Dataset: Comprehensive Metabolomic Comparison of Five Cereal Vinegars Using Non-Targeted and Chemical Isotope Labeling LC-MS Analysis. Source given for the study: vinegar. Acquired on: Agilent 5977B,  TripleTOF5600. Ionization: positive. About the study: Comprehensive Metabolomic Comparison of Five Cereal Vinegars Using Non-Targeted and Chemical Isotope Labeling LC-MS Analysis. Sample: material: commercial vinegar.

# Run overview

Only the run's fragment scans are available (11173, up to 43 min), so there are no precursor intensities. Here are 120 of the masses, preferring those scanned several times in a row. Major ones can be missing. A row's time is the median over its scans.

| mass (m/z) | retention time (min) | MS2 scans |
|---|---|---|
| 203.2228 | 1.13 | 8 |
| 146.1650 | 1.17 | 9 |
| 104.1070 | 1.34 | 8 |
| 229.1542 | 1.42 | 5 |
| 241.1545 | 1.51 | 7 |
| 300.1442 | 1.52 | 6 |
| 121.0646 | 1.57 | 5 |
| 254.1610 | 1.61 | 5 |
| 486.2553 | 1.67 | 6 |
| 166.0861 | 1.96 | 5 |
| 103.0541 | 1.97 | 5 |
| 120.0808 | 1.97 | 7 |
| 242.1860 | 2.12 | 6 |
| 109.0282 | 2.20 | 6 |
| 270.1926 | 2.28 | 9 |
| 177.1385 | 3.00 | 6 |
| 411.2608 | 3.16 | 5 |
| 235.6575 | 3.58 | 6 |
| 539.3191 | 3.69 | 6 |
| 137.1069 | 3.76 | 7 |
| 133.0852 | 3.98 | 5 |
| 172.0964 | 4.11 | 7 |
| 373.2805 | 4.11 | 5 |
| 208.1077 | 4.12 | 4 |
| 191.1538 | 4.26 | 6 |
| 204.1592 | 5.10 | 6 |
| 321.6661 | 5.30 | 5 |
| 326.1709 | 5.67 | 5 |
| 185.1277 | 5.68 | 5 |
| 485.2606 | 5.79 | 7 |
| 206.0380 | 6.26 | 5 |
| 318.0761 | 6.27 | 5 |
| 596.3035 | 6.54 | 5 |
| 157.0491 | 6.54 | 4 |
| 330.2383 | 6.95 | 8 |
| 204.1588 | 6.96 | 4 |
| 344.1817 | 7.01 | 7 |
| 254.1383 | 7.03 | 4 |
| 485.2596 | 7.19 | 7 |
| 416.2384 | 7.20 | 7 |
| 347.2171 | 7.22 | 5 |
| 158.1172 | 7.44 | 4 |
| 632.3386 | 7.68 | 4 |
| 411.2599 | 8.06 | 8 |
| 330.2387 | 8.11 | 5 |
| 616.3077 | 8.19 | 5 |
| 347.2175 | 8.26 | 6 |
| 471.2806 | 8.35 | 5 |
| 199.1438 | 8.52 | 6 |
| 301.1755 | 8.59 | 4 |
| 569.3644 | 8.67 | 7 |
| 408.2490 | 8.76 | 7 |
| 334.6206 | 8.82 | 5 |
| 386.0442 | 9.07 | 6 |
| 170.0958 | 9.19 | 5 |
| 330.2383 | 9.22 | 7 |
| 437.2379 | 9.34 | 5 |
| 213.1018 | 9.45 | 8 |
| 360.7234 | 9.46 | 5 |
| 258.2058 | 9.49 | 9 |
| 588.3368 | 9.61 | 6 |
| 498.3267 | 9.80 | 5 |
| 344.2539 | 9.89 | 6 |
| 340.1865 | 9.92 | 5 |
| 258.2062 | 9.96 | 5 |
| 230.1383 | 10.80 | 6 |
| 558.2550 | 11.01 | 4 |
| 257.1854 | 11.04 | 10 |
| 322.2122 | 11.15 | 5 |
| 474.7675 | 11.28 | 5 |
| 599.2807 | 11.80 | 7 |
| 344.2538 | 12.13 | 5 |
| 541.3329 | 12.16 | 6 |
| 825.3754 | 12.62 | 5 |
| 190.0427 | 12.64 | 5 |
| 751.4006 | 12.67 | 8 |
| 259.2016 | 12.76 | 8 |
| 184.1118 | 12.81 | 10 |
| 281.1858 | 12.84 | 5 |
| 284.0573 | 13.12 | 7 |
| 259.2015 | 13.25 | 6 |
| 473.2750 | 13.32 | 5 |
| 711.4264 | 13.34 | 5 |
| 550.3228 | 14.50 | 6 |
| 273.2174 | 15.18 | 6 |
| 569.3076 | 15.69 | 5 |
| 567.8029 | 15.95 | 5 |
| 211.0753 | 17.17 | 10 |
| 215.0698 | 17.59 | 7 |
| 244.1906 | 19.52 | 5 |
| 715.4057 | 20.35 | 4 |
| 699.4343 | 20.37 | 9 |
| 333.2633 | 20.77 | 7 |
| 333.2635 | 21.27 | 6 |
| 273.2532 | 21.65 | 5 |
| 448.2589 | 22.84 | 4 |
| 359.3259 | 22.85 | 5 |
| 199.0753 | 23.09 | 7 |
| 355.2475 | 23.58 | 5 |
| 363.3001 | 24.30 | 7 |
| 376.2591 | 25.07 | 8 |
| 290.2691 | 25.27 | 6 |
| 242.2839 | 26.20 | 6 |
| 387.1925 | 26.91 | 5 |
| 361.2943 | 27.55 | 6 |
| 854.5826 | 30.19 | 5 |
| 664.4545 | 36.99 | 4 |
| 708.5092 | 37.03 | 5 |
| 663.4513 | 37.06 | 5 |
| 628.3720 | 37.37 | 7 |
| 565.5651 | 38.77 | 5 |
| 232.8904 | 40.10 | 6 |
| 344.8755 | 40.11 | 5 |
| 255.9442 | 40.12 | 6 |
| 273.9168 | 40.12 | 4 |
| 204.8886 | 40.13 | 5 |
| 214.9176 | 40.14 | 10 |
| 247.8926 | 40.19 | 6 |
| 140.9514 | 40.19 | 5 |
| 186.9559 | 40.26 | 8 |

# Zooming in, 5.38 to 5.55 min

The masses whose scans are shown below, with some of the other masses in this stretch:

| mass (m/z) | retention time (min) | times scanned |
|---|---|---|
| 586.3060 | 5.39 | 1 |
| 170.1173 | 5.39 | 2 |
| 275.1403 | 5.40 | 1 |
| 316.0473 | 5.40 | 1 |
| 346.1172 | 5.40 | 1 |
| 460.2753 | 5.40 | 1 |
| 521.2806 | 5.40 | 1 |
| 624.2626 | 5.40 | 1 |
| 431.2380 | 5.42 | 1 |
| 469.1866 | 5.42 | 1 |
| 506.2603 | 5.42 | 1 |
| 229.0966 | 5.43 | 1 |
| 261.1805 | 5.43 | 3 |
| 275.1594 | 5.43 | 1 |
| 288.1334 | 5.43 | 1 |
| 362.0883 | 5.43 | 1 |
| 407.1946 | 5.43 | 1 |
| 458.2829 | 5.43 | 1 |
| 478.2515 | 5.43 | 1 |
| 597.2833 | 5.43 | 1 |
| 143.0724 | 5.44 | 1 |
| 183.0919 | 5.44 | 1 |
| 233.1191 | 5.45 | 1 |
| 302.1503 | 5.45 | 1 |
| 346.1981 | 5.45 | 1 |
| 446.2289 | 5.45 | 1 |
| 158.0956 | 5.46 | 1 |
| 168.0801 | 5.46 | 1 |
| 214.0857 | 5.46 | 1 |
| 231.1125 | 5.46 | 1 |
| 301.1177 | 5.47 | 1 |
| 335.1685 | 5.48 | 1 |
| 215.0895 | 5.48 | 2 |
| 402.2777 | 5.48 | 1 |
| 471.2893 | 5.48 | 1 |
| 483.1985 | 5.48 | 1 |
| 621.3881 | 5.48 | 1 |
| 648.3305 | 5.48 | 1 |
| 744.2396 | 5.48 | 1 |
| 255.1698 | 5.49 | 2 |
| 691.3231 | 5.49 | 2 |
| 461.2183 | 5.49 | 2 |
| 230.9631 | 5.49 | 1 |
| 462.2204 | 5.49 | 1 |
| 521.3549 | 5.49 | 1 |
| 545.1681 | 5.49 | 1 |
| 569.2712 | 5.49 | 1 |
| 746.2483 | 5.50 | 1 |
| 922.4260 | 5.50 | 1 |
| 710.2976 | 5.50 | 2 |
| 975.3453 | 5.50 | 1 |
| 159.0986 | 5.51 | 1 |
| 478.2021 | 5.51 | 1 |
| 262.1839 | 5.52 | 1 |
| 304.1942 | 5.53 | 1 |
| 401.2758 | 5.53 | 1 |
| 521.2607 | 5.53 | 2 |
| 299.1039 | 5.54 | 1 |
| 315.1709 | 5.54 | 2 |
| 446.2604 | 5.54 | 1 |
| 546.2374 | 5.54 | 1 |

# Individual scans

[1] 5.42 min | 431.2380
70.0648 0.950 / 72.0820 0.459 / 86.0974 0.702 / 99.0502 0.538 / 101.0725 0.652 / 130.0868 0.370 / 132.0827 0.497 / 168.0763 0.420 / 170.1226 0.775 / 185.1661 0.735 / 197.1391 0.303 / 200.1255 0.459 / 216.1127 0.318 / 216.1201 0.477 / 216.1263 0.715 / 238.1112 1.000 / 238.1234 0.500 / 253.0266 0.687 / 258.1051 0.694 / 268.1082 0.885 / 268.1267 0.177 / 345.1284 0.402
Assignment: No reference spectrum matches. Formula: undetermined. Small ions: 86.0974 C5H12N+, 72.0820 C4H10N+, 70.0648 C4H8N+. Often a marker: 86.0974 (leucine or isoleucine immonium), 70.0648 (proline immonium); isomers are possible.

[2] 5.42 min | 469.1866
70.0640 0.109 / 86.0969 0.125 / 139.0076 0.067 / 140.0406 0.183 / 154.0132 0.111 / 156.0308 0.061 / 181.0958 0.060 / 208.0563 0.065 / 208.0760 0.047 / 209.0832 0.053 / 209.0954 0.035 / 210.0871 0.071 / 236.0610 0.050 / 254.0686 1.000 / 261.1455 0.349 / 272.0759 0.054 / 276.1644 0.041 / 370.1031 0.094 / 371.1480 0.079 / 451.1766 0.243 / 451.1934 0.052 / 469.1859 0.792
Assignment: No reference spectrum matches. Formula: undetermined. Precursor loses H2O to 451.1766. Small ions: 154.0132 C6H4NO4+, 86.0969 C5H12N+, 70.0640 C4H8N+.

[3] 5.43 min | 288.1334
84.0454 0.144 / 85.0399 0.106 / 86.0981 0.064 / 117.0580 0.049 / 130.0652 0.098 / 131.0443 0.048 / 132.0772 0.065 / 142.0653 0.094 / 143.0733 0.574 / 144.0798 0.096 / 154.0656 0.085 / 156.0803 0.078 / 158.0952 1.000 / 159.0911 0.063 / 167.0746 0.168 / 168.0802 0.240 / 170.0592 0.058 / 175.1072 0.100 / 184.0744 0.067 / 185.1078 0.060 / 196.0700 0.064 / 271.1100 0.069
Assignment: The ion is C15H18N3O3+.

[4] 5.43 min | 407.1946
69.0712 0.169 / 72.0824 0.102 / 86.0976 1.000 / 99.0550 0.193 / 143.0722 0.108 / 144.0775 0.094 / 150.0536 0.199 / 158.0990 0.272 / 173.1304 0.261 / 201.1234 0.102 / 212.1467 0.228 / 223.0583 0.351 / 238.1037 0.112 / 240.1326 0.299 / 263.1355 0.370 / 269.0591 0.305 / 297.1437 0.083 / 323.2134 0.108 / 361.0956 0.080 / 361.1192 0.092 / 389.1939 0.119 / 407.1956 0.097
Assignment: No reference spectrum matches. Formula: undetermined. Small ions: 99.0550 C4H7N2O+, 86.0976 C5H12N+. Often a marker: 86.0976 (leucine or isoleucine immonium); isomers are possible.

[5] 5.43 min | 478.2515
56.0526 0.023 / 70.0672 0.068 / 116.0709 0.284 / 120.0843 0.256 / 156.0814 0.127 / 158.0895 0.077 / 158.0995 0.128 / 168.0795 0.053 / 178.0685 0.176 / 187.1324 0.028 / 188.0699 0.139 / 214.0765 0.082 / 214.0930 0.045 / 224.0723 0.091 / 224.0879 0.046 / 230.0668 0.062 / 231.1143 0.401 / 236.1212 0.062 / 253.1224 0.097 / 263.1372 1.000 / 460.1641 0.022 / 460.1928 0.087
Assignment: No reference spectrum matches. Formula: undetermined. Small ions: 156.0814 C11H10N+, 116.0709 C5H10NO2+.

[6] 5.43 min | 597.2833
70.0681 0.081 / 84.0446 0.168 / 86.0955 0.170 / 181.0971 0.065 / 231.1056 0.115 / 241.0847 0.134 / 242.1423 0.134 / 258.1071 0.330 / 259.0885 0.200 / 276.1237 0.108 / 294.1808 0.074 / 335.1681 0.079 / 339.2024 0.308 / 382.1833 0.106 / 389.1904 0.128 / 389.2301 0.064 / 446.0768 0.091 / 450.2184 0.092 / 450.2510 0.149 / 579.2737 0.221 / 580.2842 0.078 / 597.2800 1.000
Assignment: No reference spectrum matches. Ranked ion formulas (unconfirmed): C25H45N2O14+, score 0.13. Precursor loses H2O to 579.2737. Small ions: 86.0955 C5H12N+, 84.0446 C4H6NO+. Often a marker: 86.0955 (leucine or isoleucine immonium), 84.0446 (glutamate or glutamine fragment); isomers are possible.

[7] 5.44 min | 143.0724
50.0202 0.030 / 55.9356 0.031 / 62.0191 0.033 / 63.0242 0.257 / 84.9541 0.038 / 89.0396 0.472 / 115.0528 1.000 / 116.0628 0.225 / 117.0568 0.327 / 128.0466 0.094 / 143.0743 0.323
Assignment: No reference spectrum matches. Formula: undetermined. Precursor loses HCN to 116.0628. Small ions: 89.0396 C7H5+.

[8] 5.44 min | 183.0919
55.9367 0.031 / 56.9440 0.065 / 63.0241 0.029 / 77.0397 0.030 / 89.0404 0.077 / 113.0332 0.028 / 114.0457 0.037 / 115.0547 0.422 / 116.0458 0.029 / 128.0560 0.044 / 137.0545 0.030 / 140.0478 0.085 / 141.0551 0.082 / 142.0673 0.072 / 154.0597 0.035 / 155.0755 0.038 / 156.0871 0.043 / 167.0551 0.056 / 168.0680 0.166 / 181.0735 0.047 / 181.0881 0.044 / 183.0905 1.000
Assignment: Best ion formula, uncertain: C12H11N2+. This spectrum alone may not be enough to confirm it.

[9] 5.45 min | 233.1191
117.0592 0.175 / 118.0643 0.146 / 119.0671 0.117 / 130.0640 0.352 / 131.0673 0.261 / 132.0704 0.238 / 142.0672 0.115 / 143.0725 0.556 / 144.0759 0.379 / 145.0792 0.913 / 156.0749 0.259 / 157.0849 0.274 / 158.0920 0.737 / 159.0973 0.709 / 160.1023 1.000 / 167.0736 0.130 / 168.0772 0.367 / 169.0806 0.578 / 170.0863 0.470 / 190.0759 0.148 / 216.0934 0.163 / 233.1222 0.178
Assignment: Best ion formula, uncertain: C13H15N2O2+. The selected precursor is its M+2 isotope peak.

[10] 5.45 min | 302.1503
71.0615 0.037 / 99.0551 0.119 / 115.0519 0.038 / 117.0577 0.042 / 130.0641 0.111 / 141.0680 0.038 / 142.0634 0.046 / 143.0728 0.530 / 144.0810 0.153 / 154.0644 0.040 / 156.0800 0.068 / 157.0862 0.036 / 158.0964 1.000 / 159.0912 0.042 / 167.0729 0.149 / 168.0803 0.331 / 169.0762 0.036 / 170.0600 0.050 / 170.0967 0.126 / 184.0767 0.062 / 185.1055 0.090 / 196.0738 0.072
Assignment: C16H20N3O3+; most likely C16H19N3O3 as [M+H]+. No structure assigned. Confidence 0.96. Class: Harmala alkaloids.
Assigned peaks: 99.0551 C4H7N2O+; 143.0728 C10H9N+•; 144.0810 C10H10N+; 156.0800 C11H10N+; 158.0964 C11H12N+; 159.0912 C10H11N2+; 167.0729 C12H9N+•; 168.0803 C12H10N+; 170.0600 C11H8NO+; 170.0967 C12H12N+; 184.0767 C12H10NO+
Ranked candidates for C16H19N3O3 [M+H]+: CC(NC(=O)C1Cc2c([nH]c3ccccc23)C(C)N1)C(=O)O (in silico), p=19%; something else, p=81%

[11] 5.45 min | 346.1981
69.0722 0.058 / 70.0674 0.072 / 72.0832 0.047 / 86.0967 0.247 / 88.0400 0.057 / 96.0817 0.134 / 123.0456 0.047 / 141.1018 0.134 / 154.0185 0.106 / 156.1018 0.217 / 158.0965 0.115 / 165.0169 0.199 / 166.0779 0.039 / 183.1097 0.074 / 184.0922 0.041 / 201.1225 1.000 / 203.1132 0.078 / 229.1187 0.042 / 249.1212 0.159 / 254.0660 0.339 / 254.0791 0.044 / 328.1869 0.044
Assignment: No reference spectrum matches. Formula: undetermined. Small ions: 96.0817 C6H10N+, 88.0400 C3H6NO2+, 86.0967 C5H12N+. Often a marker: 86.0967 (leucine or isoleucine immonium); isomers are possible.

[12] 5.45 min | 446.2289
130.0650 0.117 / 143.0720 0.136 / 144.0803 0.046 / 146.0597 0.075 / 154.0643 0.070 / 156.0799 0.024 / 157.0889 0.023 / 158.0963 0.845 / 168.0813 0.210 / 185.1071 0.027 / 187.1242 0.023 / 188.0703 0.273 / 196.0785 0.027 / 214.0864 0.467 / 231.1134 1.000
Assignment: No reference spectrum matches. Ranked ion formulas (unconfirmed): C21H37NO7P+, score 0.55. The first would be C21H36NO7P as [M+H]+. Assuming C21H37NO7P+: fragments: 231.1134 C11H20O3P+, 214.0864 C13H12NO2+, 188.0703 C11H10NO2+, 168.0813 C12H10N+, 158.0963 C11H12N+, 154.0643 C11H8N+, 146.0597 C9H8NO+, 144.0803 C10H10N+, 130.0650 C9H8N+.

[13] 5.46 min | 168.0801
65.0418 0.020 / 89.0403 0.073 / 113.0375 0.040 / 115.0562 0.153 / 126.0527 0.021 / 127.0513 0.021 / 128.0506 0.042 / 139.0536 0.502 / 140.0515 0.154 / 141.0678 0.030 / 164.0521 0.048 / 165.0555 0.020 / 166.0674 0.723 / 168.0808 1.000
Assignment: The ion is C12H10N+. May be an in-source fragment.

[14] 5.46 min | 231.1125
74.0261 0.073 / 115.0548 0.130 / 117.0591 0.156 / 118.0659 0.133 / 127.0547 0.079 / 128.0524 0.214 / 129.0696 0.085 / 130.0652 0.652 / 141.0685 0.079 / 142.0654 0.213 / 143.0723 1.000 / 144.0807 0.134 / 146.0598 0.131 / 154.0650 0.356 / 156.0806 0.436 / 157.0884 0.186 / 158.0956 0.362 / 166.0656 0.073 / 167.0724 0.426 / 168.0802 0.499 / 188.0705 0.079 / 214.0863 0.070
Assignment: C13H14N2O2, seen as [M+H]+. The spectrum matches Tetrahydroharman-3-carboxylic acid, C1(C)NC(C(=O)O)Cc2c1[nH]c1ccccc21 (MSI level 2). Belongs to Alkaloids and derivatives / Harmala alkaloids.
Assigned peaks: 115.0548 C9H7+; 118.0659 C8H8N+; 127.0547 C10H7+; 129.0696 C10H9+; 130.0652 C9H8N+ indolylmethyl (quinolinium); 142.0654 C10H8N+; 143.0723 C10H9N+•; 144.0807 C10H10N+; 146.0598 C9H8NO+; 154.0650 C11H8N+; 156.0806 C11H10N+; 157.0884 C11H11N+•; 158.0956 C11H12N+; 167.0724 C12H9N+•; 168.0802 C12H10N+

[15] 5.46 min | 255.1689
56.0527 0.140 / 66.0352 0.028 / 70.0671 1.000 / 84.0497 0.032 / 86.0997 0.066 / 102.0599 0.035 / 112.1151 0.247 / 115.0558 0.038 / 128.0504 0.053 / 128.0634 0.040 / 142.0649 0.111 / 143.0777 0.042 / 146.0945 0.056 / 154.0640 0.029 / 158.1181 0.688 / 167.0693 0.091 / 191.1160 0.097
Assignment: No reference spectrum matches. Formula: undetermined.

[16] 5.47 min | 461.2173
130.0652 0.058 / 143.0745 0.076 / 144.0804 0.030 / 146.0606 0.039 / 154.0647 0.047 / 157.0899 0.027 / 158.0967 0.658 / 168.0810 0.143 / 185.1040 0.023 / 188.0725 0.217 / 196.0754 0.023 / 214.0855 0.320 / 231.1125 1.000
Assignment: Elutes with scan 14, and together they fit one molecule, C13H14N2O2, as [M+H]+ there and [2M+H]+ here. That would make the ion C26H29N4O4+.
Assigned peaks: 130.0652 C9H8N+; 154.0647 C11H8N+; 158.0967 C11H12N+; 168.0810 C12H10N+; 214.0855 C13H12NO2+; 231.1125 C13H15N2O2+

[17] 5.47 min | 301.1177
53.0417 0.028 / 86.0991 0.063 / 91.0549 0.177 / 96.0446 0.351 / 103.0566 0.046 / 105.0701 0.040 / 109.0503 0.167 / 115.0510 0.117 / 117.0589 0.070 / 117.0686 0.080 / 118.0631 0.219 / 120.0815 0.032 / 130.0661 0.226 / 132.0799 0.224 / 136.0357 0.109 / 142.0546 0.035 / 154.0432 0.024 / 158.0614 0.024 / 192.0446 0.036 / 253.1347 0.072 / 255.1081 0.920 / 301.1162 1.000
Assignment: C16H17N2O4+; most likely C16H17N2O4 as [M]+. No structure assigned. Confidence 0.87.
Assigned peaks: 91.0549 C7H7+; 96.0446 C5H6NO+; 105.0701 C8H9+; 109.0503 C3H9O4+; 115.0510 C4H7N2O2+; 130.0661 C9H8N+; 132.0799 C9H10N+; 301.1162 C16H17N2O4+ precursor
Ranked candidates for C16H17N2O4 [M]+: O=C(C[n+]1cccc(O)c1)NC(Cc1ccccc1)C(=O)O (in silico), p=20%; something else, p=80%

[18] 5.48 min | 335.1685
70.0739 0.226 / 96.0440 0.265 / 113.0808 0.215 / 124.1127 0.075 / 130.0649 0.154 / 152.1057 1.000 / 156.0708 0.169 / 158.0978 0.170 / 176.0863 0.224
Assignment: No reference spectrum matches. Formula: undetermined. Small ions: 130.0649 C9H8N+, 124.1127 C8H14N+. Often a marker: 130.0649 (indole methylene); isomers are possible.

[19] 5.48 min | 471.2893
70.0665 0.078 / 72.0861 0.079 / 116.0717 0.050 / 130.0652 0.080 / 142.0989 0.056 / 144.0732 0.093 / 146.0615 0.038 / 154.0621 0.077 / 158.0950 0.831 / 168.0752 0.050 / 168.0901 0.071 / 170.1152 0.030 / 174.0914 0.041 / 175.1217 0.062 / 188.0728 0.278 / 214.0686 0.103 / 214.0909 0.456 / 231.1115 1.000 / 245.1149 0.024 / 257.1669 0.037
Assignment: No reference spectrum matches. Formula: undetermined. Small ions: 130.0652 C9H8N+, 116.0717 C5H10NO2+.

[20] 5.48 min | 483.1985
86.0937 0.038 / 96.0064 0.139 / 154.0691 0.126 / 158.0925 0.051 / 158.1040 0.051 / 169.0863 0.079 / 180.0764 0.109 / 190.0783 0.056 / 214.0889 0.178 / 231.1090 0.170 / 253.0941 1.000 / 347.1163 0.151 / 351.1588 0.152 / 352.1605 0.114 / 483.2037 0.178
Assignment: Elutes with scan 14, and the two masses fit one molecule, C13H14N2O2, as [M+H]+ there and [2M+Na]+ here. [2M+Na]+ of C13H14N2O2; best candidate, uncertain: Tetrahydroharman-3-carboxylic acid, CC1NC(C(=O)O)Cc2c1[nH]c1ccccc21. Confidence 0.66. Class: Harmala alkaloids. This ion alone may not settle the call.
Assigned peaks: 96.0064 C2H3NNaO2+; 158.0925 C6H12N3O2+; 169.0863 C9H13O3+; 180.0764 C8H10N3O2+; 351.1588 C21H20N4Na+; 483.2037 C26H28N4NaO4+ precursor

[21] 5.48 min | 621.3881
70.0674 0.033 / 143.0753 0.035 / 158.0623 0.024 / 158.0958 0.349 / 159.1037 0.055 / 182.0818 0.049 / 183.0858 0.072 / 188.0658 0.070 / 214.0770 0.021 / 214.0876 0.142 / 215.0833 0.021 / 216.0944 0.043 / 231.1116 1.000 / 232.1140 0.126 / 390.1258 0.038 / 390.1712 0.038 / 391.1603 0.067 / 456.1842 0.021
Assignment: Best ion formula, uncertain: C37H53N2O6+. Confidence 0.78.
Assigned peaks: 158.0958 C11H12N+; 182.0818 C9H12NO3+; 183.0858 C6H15O6+; 214.0876 C13H12NO2+; 231.1116 C13H15N2O2+

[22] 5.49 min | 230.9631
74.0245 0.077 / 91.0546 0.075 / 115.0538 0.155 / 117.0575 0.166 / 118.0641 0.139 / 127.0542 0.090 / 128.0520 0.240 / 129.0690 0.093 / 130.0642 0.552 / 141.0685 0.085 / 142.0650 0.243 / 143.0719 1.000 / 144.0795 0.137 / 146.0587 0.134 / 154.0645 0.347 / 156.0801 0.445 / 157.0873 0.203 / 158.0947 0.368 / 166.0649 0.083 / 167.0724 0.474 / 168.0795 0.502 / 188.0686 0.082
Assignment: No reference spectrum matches. Formula: undetermined.

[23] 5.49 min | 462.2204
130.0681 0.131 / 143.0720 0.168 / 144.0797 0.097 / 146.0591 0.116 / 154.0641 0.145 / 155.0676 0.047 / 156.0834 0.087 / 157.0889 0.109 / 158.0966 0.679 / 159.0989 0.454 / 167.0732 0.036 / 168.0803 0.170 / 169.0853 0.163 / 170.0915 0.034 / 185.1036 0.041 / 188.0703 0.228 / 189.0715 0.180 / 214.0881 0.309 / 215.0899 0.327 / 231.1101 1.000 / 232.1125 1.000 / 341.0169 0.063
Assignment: The ion is C26H29N4O4+. The selected precursor is its M+1 isotope peak. Confidence 0.95.

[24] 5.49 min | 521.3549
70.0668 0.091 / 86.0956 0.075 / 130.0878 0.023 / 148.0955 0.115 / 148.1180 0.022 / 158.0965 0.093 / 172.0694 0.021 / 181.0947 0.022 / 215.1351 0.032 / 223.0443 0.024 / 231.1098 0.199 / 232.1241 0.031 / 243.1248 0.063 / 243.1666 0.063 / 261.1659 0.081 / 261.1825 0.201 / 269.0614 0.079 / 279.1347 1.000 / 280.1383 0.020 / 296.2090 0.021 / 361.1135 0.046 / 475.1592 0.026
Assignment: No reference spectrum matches. Formula: undetermined. Small ions: 158.0965 C11H12N+, 86.0956 C5H12N+.

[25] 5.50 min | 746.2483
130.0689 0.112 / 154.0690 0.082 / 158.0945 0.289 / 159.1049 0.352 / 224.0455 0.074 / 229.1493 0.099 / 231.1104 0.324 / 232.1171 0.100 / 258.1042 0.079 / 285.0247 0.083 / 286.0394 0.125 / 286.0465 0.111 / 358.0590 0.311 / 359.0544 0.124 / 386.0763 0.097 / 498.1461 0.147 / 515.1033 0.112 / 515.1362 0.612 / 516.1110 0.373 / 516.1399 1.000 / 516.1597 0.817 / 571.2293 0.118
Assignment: Best ion formula, uncertain: C32H44NO19+. Confidence 0.57.
Assigned peaks: 159.1049 C11H13N+•; 232.1171 C10H18NO5+; 285.0247 C11H9O9+; 286.0394 C7H12NO11+; 286.0465 C15H10O6+•; 359.0544 C21H11O6+; 386.0763 C8H20NO16+; 498.1461 C18H28NO15+; 515.1033 C21H23O15+; 516.1110 C21H24O15+•; 516.1399 C14H30NO19+; 516.1597 C18H30NO16+

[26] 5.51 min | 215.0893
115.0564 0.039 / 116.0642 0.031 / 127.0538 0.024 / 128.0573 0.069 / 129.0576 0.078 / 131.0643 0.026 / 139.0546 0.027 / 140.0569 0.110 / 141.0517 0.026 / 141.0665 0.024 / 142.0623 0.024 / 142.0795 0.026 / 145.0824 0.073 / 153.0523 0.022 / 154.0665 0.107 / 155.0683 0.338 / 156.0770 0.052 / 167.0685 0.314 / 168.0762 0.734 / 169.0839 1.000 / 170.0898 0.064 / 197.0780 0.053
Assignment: The ion is C13H12NO2+. The selected precursor is its M+1 isotope peak.

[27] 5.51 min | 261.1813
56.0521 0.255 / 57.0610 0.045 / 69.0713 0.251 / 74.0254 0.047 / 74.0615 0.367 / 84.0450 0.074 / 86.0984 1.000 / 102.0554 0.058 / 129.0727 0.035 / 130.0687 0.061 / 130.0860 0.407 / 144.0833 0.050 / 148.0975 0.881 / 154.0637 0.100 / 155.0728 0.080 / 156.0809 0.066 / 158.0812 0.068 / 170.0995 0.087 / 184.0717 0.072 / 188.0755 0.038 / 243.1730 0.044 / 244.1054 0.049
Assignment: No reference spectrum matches. Formula: undetermined. Small ions: 148.0975 C6H14NO3+, 102.0554 C4H8NO2+, 84.0450 C4H6NO+.

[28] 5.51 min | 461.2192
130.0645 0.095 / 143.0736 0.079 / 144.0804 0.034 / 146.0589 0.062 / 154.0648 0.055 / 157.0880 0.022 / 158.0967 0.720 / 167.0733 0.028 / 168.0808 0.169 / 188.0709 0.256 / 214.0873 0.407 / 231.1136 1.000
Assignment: Appears at about the same time as scan 14, and together they fit one molecule, C13H14N2O2, as [M+H]+ there and [2M+H]+ here. The ion is then C26H29N4O4+.
Assigned peaks: 130.0645 C9H8N+; 154.0648 C11H8N+; 158.0967 C11H12N+; 168.0808 C12H10N+; 188.0709 C11H10NO2+; 214.0873 C13H12NO2+; 231.1136 C13H15N2O2+

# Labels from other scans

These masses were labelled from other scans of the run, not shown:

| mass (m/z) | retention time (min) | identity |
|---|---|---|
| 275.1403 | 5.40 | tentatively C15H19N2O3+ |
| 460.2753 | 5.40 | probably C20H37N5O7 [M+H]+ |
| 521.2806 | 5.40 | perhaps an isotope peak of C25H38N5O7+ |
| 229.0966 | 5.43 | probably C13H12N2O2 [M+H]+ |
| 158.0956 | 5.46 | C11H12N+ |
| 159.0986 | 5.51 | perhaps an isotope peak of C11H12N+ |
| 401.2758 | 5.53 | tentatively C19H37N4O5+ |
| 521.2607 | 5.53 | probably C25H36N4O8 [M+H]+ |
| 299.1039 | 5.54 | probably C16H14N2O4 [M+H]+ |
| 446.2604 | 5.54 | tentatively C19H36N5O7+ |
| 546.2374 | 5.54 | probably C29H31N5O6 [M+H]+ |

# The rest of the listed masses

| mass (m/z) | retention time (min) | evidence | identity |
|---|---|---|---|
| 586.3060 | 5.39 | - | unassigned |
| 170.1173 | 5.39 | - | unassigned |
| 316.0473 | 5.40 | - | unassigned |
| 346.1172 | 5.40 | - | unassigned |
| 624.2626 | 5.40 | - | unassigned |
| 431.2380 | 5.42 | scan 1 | unassigned |
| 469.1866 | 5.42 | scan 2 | unassigned |
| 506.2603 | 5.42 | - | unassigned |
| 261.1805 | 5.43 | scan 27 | unassigned |
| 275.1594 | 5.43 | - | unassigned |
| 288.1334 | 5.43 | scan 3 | probably C15H18N3O3+ |
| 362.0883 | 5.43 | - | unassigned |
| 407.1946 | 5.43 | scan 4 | unassigned |
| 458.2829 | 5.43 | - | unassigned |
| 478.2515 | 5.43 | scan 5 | unassigned |
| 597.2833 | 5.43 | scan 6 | unassigned |
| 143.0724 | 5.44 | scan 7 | unassigned |
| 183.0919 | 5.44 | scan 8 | tentatively C12H11N2+ |
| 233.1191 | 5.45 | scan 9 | perhaps an isotope peak of C13H15N2O2+ |
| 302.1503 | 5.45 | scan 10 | probably C16H19N3O3 [M+H]+ |
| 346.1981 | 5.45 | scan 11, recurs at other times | unassigned (perhaps background, or a peak's tail) |
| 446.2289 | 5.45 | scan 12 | unassigned |
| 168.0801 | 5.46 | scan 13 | probably C12H10N+ |
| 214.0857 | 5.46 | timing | probably [M+H-NH3]+ of the molecule that gives 231.1125 (putatively Tetrahydroharman-3-carboxylic acid) |
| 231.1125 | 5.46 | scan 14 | putatively Tetrahydroharman-3-carboxylic acid, C13H14N2O2 [M+H]+ |
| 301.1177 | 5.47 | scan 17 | probably C16H17N2O4 [M]+ |
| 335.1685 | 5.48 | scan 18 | unassigned |
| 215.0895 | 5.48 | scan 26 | perhaps an isotope peak of C13H12NO2+ |
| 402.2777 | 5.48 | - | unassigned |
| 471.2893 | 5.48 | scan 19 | unassigned |
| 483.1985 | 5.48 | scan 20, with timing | probably [2M+Na]+ of the molecule that gives 231.1125 (putatively Tetrahydroharman-3-carboxylic acid) |
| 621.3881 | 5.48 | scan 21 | tentatively C37H53N2O6+ |
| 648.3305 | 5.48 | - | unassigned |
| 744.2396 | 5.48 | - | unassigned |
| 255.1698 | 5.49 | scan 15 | unassigned |
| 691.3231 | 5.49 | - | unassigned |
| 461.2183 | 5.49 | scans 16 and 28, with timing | probably [2M+H]+ of the molecule that gives 231.1125 (putatively Tetrahydroharman-3-carboxylic acid) |
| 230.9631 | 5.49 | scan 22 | unassigned |
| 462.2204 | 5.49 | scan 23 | perhaps an isotope peak of C26H29N4O4+ |
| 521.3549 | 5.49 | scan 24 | unassigned |
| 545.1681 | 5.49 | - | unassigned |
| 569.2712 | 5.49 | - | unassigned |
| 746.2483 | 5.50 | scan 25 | tentatively C32H44NO19+ |
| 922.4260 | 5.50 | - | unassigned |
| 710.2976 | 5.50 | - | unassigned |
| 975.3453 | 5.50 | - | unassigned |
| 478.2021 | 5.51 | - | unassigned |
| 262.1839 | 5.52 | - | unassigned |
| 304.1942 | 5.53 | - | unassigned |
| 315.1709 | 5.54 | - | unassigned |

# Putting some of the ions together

- At 5.46 min, 4 masses probably come from one molecule, putatively Tetrahydroharman-3-carboxylic acid (C13H14N2O2): 231.1125 [M+H]+, 461.2183 [2M+H]+, 483.1985 [2M+Na]+ and 214.0857 [M+H-NH3]+.